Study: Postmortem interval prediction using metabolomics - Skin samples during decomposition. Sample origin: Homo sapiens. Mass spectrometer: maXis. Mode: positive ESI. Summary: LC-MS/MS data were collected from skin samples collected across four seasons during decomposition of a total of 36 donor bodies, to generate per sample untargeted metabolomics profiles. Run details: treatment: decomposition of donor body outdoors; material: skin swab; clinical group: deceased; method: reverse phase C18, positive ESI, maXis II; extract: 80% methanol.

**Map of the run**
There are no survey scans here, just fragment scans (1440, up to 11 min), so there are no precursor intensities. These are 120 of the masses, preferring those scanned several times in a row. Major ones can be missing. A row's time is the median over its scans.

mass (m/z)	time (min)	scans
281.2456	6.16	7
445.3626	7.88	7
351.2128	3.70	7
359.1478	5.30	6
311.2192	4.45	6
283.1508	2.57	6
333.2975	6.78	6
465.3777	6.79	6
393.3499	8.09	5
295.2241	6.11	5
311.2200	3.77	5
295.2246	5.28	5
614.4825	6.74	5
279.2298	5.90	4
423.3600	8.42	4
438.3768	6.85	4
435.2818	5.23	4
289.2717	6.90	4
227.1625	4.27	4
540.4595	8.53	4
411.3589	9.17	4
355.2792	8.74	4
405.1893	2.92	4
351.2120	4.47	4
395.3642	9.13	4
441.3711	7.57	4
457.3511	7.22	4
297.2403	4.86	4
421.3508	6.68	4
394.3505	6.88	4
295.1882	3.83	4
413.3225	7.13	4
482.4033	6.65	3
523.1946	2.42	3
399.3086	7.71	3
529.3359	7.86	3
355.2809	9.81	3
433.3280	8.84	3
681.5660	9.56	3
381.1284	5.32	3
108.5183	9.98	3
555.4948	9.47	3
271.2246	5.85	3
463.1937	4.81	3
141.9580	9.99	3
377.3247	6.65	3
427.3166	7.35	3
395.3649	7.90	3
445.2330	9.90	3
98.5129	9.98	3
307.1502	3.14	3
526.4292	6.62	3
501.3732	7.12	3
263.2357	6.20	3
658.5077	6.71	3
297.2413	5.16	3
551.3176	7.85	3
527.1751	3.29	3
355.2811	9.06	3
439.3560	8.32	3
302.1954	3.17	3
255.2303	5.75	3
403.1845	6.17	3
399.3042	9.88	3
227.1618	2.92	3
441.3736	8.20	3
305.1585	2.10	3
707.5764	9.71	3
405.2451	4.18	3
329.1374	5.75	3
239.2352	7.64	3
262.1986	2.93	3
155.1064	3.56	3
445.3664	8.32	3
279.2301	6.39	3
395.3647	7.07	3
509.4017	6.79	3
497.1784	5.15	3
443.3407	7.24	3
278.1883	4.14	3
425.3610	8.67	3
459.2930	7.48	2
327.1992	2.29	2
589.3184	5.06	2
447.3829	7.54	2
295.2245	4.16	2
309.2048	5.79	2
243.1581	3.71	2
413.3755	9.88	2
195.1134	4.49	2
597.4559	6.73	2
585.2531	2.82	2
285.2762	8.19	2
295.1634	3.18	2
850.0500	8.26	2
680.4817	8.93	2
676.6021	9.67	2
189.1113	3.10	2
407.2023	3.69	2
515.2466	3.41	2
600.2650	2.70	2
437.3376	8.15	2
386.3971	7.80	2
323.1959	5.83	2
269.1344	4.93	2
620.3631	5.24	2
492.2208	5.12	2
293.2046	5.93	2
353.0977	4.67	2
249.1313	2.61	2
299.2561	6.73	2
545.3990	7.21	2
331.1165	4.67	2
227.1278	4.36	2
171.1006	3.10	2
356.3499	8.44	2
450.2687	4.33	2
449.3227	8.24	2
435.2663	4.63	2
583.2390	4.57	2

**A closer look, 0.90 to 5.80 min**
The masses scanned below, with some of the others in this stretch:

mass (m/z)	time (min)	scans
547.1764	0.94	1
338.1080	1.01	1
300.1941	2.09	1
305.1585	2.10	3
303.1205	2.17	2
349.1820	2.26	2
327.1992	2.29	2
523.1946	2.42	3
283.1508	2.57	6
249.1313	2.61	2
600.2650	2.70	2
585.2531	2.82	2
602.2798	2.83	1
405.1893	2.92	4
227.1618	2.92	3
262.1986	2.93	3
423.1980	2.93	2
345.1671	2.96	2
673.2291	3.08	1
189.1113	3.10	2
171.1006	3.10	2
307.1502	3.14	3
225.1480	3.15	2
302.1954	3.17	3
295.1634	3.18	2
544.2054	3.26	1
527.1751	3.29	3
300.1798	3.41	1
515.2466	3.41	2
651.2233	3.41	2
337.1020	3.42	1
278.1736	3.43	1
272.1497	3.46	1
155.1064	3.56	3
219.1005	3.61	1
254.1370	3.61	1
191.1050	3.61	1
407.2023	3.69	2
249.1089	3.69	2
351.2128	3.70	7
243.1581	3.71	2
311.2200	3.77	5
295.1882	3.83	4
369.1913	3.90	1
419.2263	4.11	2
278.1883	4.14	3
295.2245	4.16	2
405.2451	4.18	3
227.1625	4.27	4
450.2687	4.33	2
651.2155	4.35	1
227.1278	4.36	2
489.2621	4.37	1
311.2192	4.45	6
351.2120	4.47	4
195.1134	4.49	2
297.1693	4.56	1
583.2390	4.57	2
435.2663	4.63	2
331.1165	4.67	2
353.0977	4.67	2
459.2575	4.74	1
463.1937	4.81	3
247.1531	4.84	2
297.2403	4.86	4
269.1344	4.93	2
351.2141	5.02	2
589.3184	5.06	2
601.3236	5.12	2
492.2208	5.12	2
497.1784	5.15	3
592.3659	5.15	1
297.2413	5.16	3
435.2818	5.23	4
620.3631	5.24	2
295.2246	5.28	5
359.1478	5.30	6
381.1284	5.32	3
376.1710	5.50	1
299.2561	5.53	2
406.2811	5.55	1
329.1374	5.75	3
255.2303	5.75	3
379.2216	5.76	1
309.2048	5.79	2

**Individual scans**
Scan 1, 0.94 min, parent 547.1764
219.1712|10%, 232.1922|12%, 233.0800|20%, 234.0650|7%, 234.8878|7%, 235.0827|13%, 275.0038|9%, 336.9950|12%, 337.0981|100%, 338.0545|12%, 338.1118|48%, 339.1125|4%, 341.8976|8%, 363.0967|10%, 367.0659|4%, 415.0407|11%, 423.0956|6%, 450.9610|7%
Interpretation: Candidate ion formulas, none certain: C22H31N2O14+ 0.14.

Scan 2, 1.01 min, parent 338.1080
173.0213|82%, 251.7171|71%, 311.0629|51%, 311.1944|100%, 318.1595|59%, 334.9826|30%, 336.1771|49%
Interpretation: Ion formula probably C18H18NaO5+. The selected precursor is its M+1 isotope peak.

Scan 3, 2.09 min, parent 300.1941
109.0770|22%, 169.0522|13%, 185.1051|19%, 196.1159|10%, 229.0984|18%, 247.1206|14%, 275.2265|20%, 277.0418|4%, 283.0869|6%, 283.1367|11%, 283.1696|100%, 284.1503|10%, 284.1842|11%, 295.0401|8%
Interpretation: Mass differences fit NH3 to 283.1696. Low-mass fragments fit 109.0770 C6H9N2+. Candidate ion formulas, none certain: C12H31NO5P+ 0.12.

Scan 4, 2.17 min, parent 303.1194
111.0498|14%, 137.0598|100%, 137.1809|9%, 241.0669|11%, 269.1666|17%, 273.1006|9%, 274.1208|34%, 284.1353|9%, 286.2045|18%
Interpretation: Likely formula C17H18O5 ([M+H]+, ion C17H19O5+). This scan alone may not settle the call. Estimated probability 0.78.
Assigned peaks:
m/z 137.0598 C8H9O2+

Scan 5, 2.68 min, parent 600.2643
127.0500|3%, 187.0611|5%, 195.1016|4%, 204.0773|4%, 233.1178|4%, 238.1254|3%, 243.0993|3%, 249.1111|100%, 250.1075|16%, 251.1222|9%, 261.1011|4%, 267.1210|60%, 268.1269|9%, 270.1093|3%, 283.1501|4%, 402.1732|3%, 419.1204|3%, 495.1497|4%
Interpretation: Tentatively Lyoniresinol 9'-glucoside, COc1cc(C2c3c(cc(OC)c(O)c3OC)CC(CO)C2COC2OC(CO)C(O)C(O)C2O)cc(OC)c1O or a related isomer (C28H38O13, [M+NH4]+). Estimated probability 0.60.
Assigned peaks:
m/z 187.0611 C8H11O5+
m/z 249.1111 C14H17O4+
m/z 250.1075 C13H16NO4+
m/z 267.1210 C14H19O5+

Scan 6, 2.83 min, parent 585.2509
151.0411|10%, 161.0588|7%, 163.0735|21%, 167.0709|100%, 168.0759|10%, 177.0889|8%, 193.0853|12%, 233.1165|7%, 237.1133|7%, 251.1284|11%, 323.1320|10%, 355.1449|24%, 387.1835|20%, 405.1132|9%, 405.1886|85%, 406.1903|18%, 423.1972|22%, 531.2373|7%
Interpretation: Likely formula C28H40O13 ([M+H]+, ion C28H41O13+). Estimated probability 0.80.
Structure candidates for C28H40O13 [M+H]+, most likely first:
COc1cc(CC(CO)C(COC2OC(CO)C(O)C(O)C2O)Cc2cc(OC)c(O)c(OC)c2)cc(OC)c1O: 32%
COc1cc(CC(CO)C(CO)Cc2cc(OC)c(OC3OC(CO)C(O)C(O)C3O)c(OC)c2)cc(OC)c1O: 11%
COCC(Cc1cc(OC)c(O)c(OC)c1)C(COC1OC(CO)C(O)C(O)C1O)Cc1cc(O)c(O)c(OC)c1: 3%
other: 54%
Assigned peaks:
m/z 161.0588 C10H9O2+
m/z 167.0709 C9H11O3+
m/z 193.0853 C11H13O3+
m/z 233.1165 C14H17O3+
m/z 237.1133 C13H17O4+
m/z 251.1284 C14H19O4+
m/z 323.1320 C13H23O9+
m/z 405.1886 C22H29O7+
m/z 423.1972 C22H31O8+

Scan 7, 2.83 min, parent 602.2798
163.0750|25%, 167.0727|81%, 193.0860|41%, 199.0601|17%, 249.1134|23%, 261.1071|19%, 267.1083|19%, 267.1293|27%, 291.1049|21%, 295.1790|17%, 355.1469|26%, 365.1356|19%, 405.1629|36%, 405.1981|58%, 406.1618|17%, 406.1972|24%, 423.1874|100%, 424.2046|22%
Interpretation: Appears at about the same time as scan 6, and the two masses fit one molecule, C28H40O13, as [M+H]+ there and [M+NH4]+ here. The ion is then C28H44NO13+.
Assigned peaks:
m/z 163.0750 C10H11O2+
m/z 193.0860 C11H13O3+
m/z 199.0601 C9H11O5+
m/z 249.1134 C14H17O4+
m/z 267.1083 C10H19O8+
m/z 405.1629 C14H29O13+
m/z 405.1981 C15H33O12+
m/z 423.1874 C18H31O11+

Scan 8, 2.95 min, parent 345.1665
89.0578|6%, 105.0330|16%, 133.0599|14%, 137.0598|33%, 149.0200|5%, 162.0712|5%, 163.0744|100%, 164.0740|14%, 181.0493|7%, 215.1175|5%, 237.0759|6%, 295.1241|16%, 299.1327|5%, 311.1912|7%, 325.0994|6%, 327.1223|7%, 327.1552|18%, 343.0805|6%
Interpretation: Composition C20H25O5+; not identified further. This scan alone may not settle the call. Estimated probability 0.97.
Structure candidates for C20H26O6 [M+H-H2O]+, most likely first:
Secoisolariciresinol, COc1cc(CC(CO)C(CO)Cc2ccc(O)c(OC)c2)ccc1O: 23%
other: 77%
Assigned peaks:
m/z 105.0330 C7H5O+
m/z 137.0598 C8H9O2+
m/z 163.0744 C10H11O2+
m/z 181.0493 C9H9O4+
m/z 237.0759 C12H13O5+

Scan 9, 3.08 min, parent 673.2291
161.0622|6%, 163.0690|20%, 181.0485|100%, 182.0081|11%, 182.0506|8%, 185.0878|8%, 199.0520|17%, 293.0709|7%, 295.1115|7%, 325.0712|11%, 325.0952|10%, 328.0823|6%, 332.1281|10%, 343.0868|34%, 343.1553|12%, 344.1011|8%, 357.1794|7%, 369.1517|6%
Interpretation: Likely formula C30H40O17 ([M+H]+, ion C30H41O17+). This scan alone may not settle the call. Estimated probability 0.90.
Assigned peaks:
m/z 181.0485 C9H9O4+
m/z 293.0709 C7H17O12+
m/z 295.1115 C22H15O+
m/z 325.0712 C18H13O6+
m/z 325.0952 C15H17O8+
m/z 343.0868 C11H19O12+
m/z 343.1553 C20H23O5+
m/z 357.1794 C14H29O10+

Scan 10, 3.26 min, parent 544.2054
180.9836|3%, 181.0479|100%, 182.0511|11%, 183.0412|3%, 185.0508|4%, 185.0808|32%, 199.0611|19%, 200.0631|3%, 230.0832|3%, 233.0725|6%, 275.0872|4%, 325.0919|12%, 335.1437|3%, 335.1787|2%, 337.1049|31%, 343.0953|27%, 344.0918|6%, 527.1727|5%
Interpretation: Tentatively COc1cc(C(=O)OCC2OC(Oc3cc(OC)c(OC)c(OC)c3)C(O)C(O)C2O)cc(OC)c1O or a related isomer (C24H30O13, [M+NH4]+). Estimated probability 0.52. Class: Tannins.
Structure candidates for C24H30O13 [M+NH4]+, most likely first:
COc1cc(C(=O)OCC2OC(Oc3cc(OC)c(OC)c(OC)c3)C(O)C(O)C2O)cc(OC)c1O: 20%
COc1cc(C(=O)OCC2OC(Oc3c(OC)cc(CO)cc3OC)C(O)C(O)C2O)cc(OC)c1O (in silico): 6%
other: 74%
Assigned peaks:
m/z 181.0479 C9H9O4+
m/z 185.0808 C9H13O4+
m/z 199.0611 C9H11O5+
m/z 325.0919 C15H17O8+
m/z 527.1727 C24H31O13+

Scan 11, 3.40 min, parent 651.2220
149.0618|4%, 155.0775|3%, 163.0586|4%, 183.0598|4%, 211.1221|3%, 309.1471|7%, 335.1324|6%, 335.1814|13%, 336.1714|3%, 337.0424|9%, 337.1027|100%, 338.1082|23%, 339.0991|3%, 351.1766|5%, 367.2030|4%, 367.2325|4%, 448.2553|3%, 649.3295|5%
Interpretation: Ion formula probably C36H36NaO10+. This scan alone may not settle the call. Estimated probability 0.84.

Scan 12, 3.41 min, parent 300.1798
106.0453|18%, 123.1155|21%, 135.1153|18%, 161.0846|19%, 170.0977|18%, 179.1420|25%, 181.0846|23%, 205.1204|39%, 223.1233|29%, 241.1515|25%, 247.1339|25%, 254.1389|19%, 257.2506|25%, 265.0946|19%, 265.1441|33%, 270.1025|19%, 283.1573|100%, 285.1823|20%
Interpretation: Ion formula probably C15H26NO5+. Estimated probability 0.79.
Assigned peaks:
m/z 123.1155 C9H15+
m/z 135.1153 C10H15+
m/z 170.0977 C12H12N+
m/z 179.1420 C12H19O+
m/z 181.0846 C10H13O3+
m/z 205.1204 C13H17O2+
m/z 247.1339 C15H19O3+
m/z 254.1389 C13H20NO4+
m/z 265.1441 C15H21O4+
m/z 283.1573 C15H23O5+

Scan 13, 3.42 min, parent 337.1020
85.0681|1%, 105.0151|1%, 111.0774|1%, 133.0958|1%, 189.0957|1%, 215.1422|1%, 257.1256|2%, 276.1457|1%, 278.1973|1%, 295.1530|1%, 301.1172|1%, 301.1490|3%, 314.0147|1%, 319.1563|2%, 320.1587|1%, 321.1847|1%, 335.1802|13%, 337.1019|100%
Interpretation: Ion formula probably C18H18NaO5+. This ion alone may not settle the call.

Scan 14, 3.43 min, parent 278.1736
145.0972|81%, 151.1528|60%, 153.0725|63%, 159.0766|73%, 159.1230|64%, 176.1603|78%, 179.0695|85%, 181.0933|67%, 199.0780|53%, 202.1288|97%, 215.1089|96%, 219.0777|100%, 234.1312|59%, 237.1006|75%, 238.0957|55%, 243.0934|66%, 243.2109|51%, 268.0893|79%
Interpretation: Ion formula probably C16H24NO3+. This scan alone may not settle the call.

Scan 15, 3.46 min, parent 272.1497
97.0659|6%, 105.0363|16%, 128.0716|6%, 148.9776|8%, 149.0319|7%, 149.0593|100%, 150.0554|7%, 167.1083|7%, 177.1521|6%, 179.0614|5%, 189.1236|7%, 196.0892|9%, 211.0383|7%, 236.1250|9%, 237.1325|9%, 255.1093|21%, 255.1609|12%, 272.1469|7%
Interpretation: Tentatively 2-[2-(2-hydroxyethoxy)ethoxy]ethyl benzoate, O=C(OCCOCCOCCO)c1ccccc1 (C13H18O5, [M+NH4]+). Estimated probability 0.69. Class: Benzene and substituted derivatives. This scan alone may not settle the call.
Structure candidates for C13H18O5 [M+NH4]+, most likely first:
2-[2-(2-hydroxyethoxy)ethoxy]ethyl benzoate, O=C(OCCOCCOCCO)c1ccccc1: 69%
other: 31%
Assigned peaks:
m/z 97.0659 C6H9O+
m/z 149.0593 C9H9O2+
m/z 167.1083 C10H15O2+
m/z 272.1469 precursor

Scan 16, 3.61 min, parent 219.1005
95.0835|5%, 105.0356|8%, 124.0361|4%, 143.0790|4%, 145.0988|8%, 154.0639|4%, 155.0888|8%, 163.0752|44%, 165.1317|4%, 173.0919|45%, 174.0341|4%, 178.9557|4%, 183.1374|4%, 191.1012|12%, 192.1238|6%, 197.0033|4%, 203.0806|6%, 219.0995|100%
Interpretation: Ion formula probably C11H16NaO3+. This ion alone may not settle the call. Estimated probability 0.61.
Assigned peaks:
m/z 163.0752 C10H11O2+
m/z 173.0919 C10H14NaO+
m/z 219.0995 precursor

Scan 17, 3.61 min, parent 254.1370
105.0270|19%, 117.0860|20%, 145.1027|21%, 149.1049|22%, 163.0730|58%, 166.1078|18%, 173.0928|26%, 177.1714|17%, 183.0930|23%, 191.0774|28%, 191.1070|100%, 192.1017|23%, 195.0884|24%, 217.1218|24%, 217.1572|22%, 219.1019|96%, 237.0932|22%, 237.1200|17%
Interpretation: Mass differences fit H2O + NH3 to 219.1019, C3H9NO2 to 163.0730.

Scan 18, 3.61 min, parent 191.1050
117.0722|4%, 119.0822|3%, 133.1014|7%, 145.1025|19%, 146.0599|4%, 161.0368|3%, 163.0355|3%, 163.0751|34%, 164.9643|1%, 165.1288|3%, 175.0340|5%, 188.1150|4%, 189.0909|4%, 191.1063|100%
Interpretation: Ion formula probably C12H15O2+. Estimated probability 0.81.
Assigned peaks:
m/z 133.1014 C10H13+
m/z 145.1025 C11H13+
m/z 163.0751 C10H11O2+
m/z 191.1063 precursor

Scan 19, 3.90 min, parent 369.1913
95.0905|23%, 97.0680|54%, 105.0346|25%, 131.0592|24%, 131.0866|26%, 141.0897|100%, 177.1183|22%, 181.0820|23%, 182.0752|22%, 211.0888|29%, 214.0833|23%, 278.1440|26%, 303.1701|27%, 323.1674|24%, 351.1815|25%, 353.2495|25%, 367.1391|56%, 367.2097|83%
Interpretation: Mass differences fit H2O to 351.1815.

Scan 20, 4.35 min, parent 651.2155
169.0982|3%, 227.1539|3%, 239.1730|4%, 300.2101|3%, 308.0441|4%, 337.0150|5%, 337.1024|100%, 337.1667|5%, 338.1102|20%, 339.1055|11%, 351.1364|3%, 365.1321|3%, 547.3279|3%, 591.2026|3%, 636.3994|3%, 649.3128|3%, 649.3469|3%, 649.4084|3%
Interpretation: Ion formula probably C36H36NaO10+. This scan alone may not settle the call. Estimated probability 0.88.
Assigned peaks:
m/z 337.1667 C18H25O6+

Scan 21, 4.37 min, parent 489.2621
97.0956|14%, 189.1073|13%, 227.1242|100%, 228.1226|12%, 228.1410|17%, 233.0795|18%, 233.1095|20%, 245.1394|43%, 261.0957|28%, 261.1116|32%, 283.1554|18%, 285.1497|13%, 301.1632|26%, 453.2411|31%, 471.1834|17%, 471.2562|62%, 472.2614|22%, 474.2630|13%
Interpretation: Mass differences fit H2O to 471.2562, 2 H2O to 453.2411.

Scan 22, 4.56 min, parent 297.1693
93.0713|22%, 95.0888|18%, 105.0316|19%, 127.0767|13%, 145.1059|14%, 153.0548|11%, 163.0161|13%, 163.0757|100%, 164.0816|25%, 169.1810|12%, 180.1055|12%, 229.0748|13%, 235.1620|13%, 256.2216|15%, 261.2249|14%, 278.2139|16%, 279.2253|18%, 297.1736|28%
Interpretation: Low-mass fragments fit 93.0713 C7H9+. Candidate ion formulas, none certain: C16H25O5+ 0.15.

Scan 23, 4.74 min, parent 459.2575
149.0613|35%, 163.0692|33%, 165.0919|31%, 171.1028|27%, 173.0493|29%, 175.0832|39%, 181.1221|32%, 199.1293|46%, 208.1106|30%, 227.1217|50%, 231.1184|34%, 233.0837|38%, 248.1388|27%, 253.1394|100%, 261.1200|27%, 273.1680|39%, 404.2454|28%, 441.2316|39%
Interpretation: Unassigned.

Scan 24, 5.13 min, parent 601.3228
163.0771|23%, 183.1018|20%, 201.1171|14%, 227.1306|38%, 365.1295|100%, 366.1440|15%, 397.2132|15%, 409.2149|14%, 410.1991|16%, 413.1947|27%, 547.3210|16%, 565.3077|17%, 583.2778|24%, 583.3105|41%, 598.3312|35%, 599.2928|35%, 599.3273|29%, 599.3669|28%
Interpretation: Mass differences fit H2O to 583.3105, 2 H2O to 565.3077. Candidate ion formulas, none certain: C31H45N4O8+ 0.14; C36H45N2O6+ 0.10.

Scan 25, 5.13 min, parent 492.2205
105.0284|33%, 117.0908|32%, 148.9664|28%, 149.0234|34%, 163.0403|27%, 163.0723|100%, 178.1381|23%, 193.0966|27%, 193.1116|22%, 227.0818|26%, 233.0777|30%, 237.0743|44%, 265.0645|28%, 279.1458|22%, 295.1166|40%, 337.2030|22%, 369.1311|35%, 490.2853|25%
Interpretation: Ion formula probably C25H34NO9+. This ion alone may not settle the call.

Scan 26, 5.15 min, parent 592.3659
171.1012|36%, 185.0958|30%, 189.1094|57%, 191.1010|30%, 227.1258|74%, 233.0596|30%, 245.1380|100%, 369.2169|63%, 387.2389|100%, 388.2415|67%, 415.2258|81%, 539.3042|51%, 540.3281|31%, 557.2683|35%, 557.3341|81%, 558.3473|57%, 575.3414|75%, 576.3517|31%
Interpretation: Ion formula probably C29H54NO11+. This ion alone may not settle the call. Estimated probability 0.63.
Assigned peaks:
m/z 171.1012 C9H15O3+
m/z 185.0958 C13H13O+
m/z 227.1258 C12H19O4+
m/z 233.0596 C16H9O2+
m/z 245.1380 C12H21O5+
m/z 387.2389 C20H35O7+
m/z 557.3341 C29H49O10+
m/z 575.3414 C29H51O11+

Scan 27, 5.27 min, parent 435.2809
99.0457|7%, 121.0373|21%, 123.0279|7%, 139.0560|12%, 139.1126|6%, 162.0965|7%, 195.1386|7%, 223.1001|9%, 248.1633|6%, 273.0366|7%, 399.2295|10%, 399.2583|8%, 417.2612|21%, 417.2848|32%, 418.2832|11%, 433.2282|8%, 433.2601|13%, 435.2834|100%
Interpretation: Mass differences fit 2 H2O to 399.2583. Low-mass fragments fit 99.0457 C5H7O2+.

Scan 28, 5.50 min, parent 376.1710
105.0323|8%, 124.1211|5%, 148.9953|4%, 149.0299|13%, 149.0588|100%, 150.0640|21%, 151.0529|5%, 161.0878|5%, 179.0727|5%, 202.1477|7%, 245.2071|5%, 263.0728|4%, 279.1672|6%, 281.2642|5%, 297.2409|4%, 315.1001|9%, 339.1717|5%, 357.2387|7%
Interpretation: Tentatively Triethylene glycol dibenzoate, O=C(OCCOCCOCCOC(=O)c1ccccc1)c1ccccc1 (C20H22O6, [M+NH4]+). This scan alone may not settle the call. Estimated probability 0.70.
Structure candidates for C20H22O6 [M+NH4]+, most likely first:
Triethylene glycol dibenzoate, O=C(OCCOCCOCCOC(=O)c1ccccc1)c1ccccc1: 70%
other: 30%
Assigned peaks:
m/z 105.0323 C7H5O+
m/z 149.0588 C9H9O2+
m/z 151.0529 C12H7+
m/z 263.0728 C17H11O3+

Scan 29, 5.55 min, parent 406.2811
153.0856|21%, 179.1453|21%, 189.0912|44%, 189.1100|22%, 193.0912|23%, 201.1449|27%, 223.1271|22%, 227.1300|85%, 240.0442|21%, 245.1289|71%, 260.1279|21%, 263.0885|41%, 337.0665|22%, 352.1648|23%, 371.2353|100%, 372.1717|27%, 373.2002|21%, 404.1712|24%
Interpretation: Ion formula probably C20H40NO7+. This scan alone may not settle the call. Much of the strong signal is not assigned to this ion.

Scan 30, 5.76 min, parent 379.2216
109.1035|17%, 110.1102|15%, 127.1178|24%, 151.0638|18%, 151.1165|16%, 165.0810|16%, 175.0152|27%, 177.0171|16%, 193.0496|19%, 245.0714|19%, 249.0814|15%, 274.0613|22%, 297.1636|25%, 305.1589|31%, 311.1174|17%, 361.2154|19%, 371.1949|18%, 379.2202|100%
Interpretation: Unknown.

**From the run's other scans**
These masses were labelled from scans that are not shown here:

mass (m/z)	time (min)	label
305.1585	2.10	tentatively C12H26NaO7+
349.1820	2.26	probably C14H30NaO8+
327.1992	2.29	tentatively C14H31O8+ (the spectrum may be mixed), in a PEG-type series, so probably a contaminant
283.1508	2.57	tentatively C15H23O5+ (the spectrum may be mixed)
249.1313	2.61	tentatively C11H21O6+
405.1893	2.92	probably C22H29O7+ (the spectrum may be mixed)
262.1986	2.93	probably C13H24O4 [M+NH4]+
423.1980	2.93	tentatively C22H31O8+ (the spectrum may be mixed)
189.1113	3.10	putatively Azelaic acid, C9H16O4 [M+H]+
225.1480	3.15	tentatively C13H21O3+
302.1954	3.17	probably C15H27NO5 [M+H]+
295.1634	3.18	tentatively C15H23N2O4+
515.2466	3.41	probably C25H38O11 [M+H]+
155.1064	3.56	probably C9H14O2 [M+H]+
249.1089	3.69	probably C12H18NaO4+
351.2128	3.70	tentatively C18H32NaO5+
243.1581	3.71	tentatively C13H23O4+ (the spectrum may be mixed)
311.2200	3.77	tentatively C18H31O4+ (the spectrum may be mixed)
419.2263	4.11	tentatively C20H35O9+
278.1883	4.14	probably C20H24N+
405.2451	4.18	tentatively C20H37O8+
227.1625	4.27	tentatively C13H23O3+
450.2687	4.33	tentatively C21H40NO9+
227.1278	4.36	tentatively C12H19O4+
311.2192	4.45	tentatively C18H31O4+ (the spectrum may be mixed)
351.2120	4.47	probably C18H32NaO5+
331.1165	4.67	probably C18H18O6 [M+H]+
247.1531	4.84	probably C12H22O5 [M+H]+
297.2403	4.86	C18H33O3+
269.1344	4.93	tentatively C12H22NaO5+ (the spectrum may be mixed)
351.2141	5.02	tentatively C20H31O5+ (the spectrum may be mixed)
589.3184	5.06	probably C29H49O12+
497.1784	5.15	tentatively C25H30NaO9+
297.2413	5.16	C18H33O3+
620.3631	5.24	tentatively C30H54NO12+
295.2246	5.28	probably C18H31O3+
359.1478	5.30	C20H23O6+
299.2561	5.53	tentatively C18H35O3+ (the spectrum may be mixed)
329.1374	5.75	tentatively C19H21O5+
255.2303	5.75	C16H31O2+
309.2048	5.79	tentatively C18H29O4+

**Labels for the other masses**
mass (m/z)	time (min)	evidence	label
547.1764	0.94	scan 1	unknown
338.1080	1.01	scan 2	perhaps an isotope peak of C18H18NaO5+
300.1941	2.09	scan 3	unknown
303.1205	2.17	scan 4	probably C17H18O5 [M+H]+
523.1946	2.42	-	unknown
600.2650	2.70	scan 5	tentatively Lyoniresinol 9'-glucoside or an isomer, C28H38O13 [M+NH4]+
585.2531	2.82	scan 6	probably C28H40O13 [M+H]+
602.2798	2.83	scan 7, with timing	probably [M+NH4]+ of the molecule that gives 585.2531 (C28H40O13)
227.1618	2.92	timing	probably [M+H-H2O]+ of the molecule that gives 262.1986 (C13H24O4)
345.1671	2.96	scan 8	probably C20H25O5+
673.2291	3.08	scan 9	probably C30H40O17 [M+H]+
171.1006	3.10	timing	probably [M+H-H2O]+ of the molecule that gives 189.1113 (putatively Azelaic acid)
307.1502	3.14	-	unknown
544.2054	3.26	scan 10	tentatively COc1cc(C(=O)OCC2OC(Oc3cc(OC)c(OC)c(OC)c3)C(O)C(O)C2O)cc(OC)c1O or an isomer, C24H30O13 [M+NH4]+
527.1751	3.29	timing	probably [M+H]+ of the molecule that gives 544.2054 (C24H30O13)
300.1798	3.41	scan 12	tentatively C15H26NO5+
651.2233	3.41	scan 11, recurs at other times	tentatively C36H36NaO10+ (perhaps background, or a peak's tail)
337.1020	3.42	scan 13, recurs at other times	tentatively C18H18NaO5+ (perhaps background, or a peak's tail)
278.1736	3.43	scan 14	tentatively C16H24NO3+
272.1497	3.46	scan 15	tentatively 2-[2-(2-hydroxyethoxy)ethoxy]ethyl benzoate, C13H18O5 [M+NH4]+, usually a lab contaminant
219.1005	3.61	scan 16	tentatively C11H16NaO3+
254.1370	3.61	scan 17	unknown
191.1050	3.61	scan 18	tentatively C12H15O2+
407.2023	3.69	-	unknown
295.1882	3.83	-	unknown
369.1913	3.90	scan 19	unknown
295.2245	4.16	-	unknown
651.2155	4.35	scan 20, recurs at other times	tentatively C36H36NaO10+ (perhaps background, or a peak's tail)
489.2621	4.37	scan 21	unknown
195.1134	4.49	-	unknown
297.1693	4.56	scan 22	unknown
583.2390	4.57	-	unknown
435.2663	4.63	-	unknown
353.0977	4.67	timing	probably [M+Na]+ of the molecule that gives 331.1165 (C18H18O6)
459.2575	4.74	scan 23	unknown
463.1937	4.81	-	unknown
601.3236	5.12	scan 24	unknown
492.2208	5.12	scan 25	tentatively C25H34NO9+
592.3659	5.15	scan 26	tentatively C29H54NO11+
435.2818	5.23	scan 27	unknown
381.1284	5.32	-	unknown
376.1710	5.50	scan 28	tentatively Triethylene glycol dibenzoate, C20H22O6 [M+NH4]+, usually a lab contaminant
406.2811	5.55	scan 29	tentatively C20H40NO7+ (the spectrum may be mixed)
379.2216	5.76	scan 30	unknown

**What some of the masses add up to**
- At 2.82 min, 2 masses probably come from one molecule, C28H40O13: 585.2531 [M+H]+ and 602.2798 [M+NH4]+.
- At 2.93 min, 2 masses probably come from one molecule, C13H24O4: 262.1986 [M+NH4]+ and 227.1618 [M+H-H2O]+.
- At 3.10 min, 2 masses probably come from one molecule, putatively Azelaic acid (C9H16O4): 189.1113 [M+H]+ and 171.1006 [M+H-H2O]+.
- At 3.26 min, 2 masses probably come from one molecule, tentatively COc1cc(C(=O)OCC2OC(Oc3cc(OC)c(OC)c(OC)c3)C(O)C(O)C2O)cc(OC)c1O or an isomer (C24H30O13): 544.2054 [M+NH4]+ and 527.1751 [M+H]+.
- At 4.67 min, 2 masses probably come from one molecule, C18H18O6: 331.1165 [M+H]+ and 353.0977 [M+Na]+.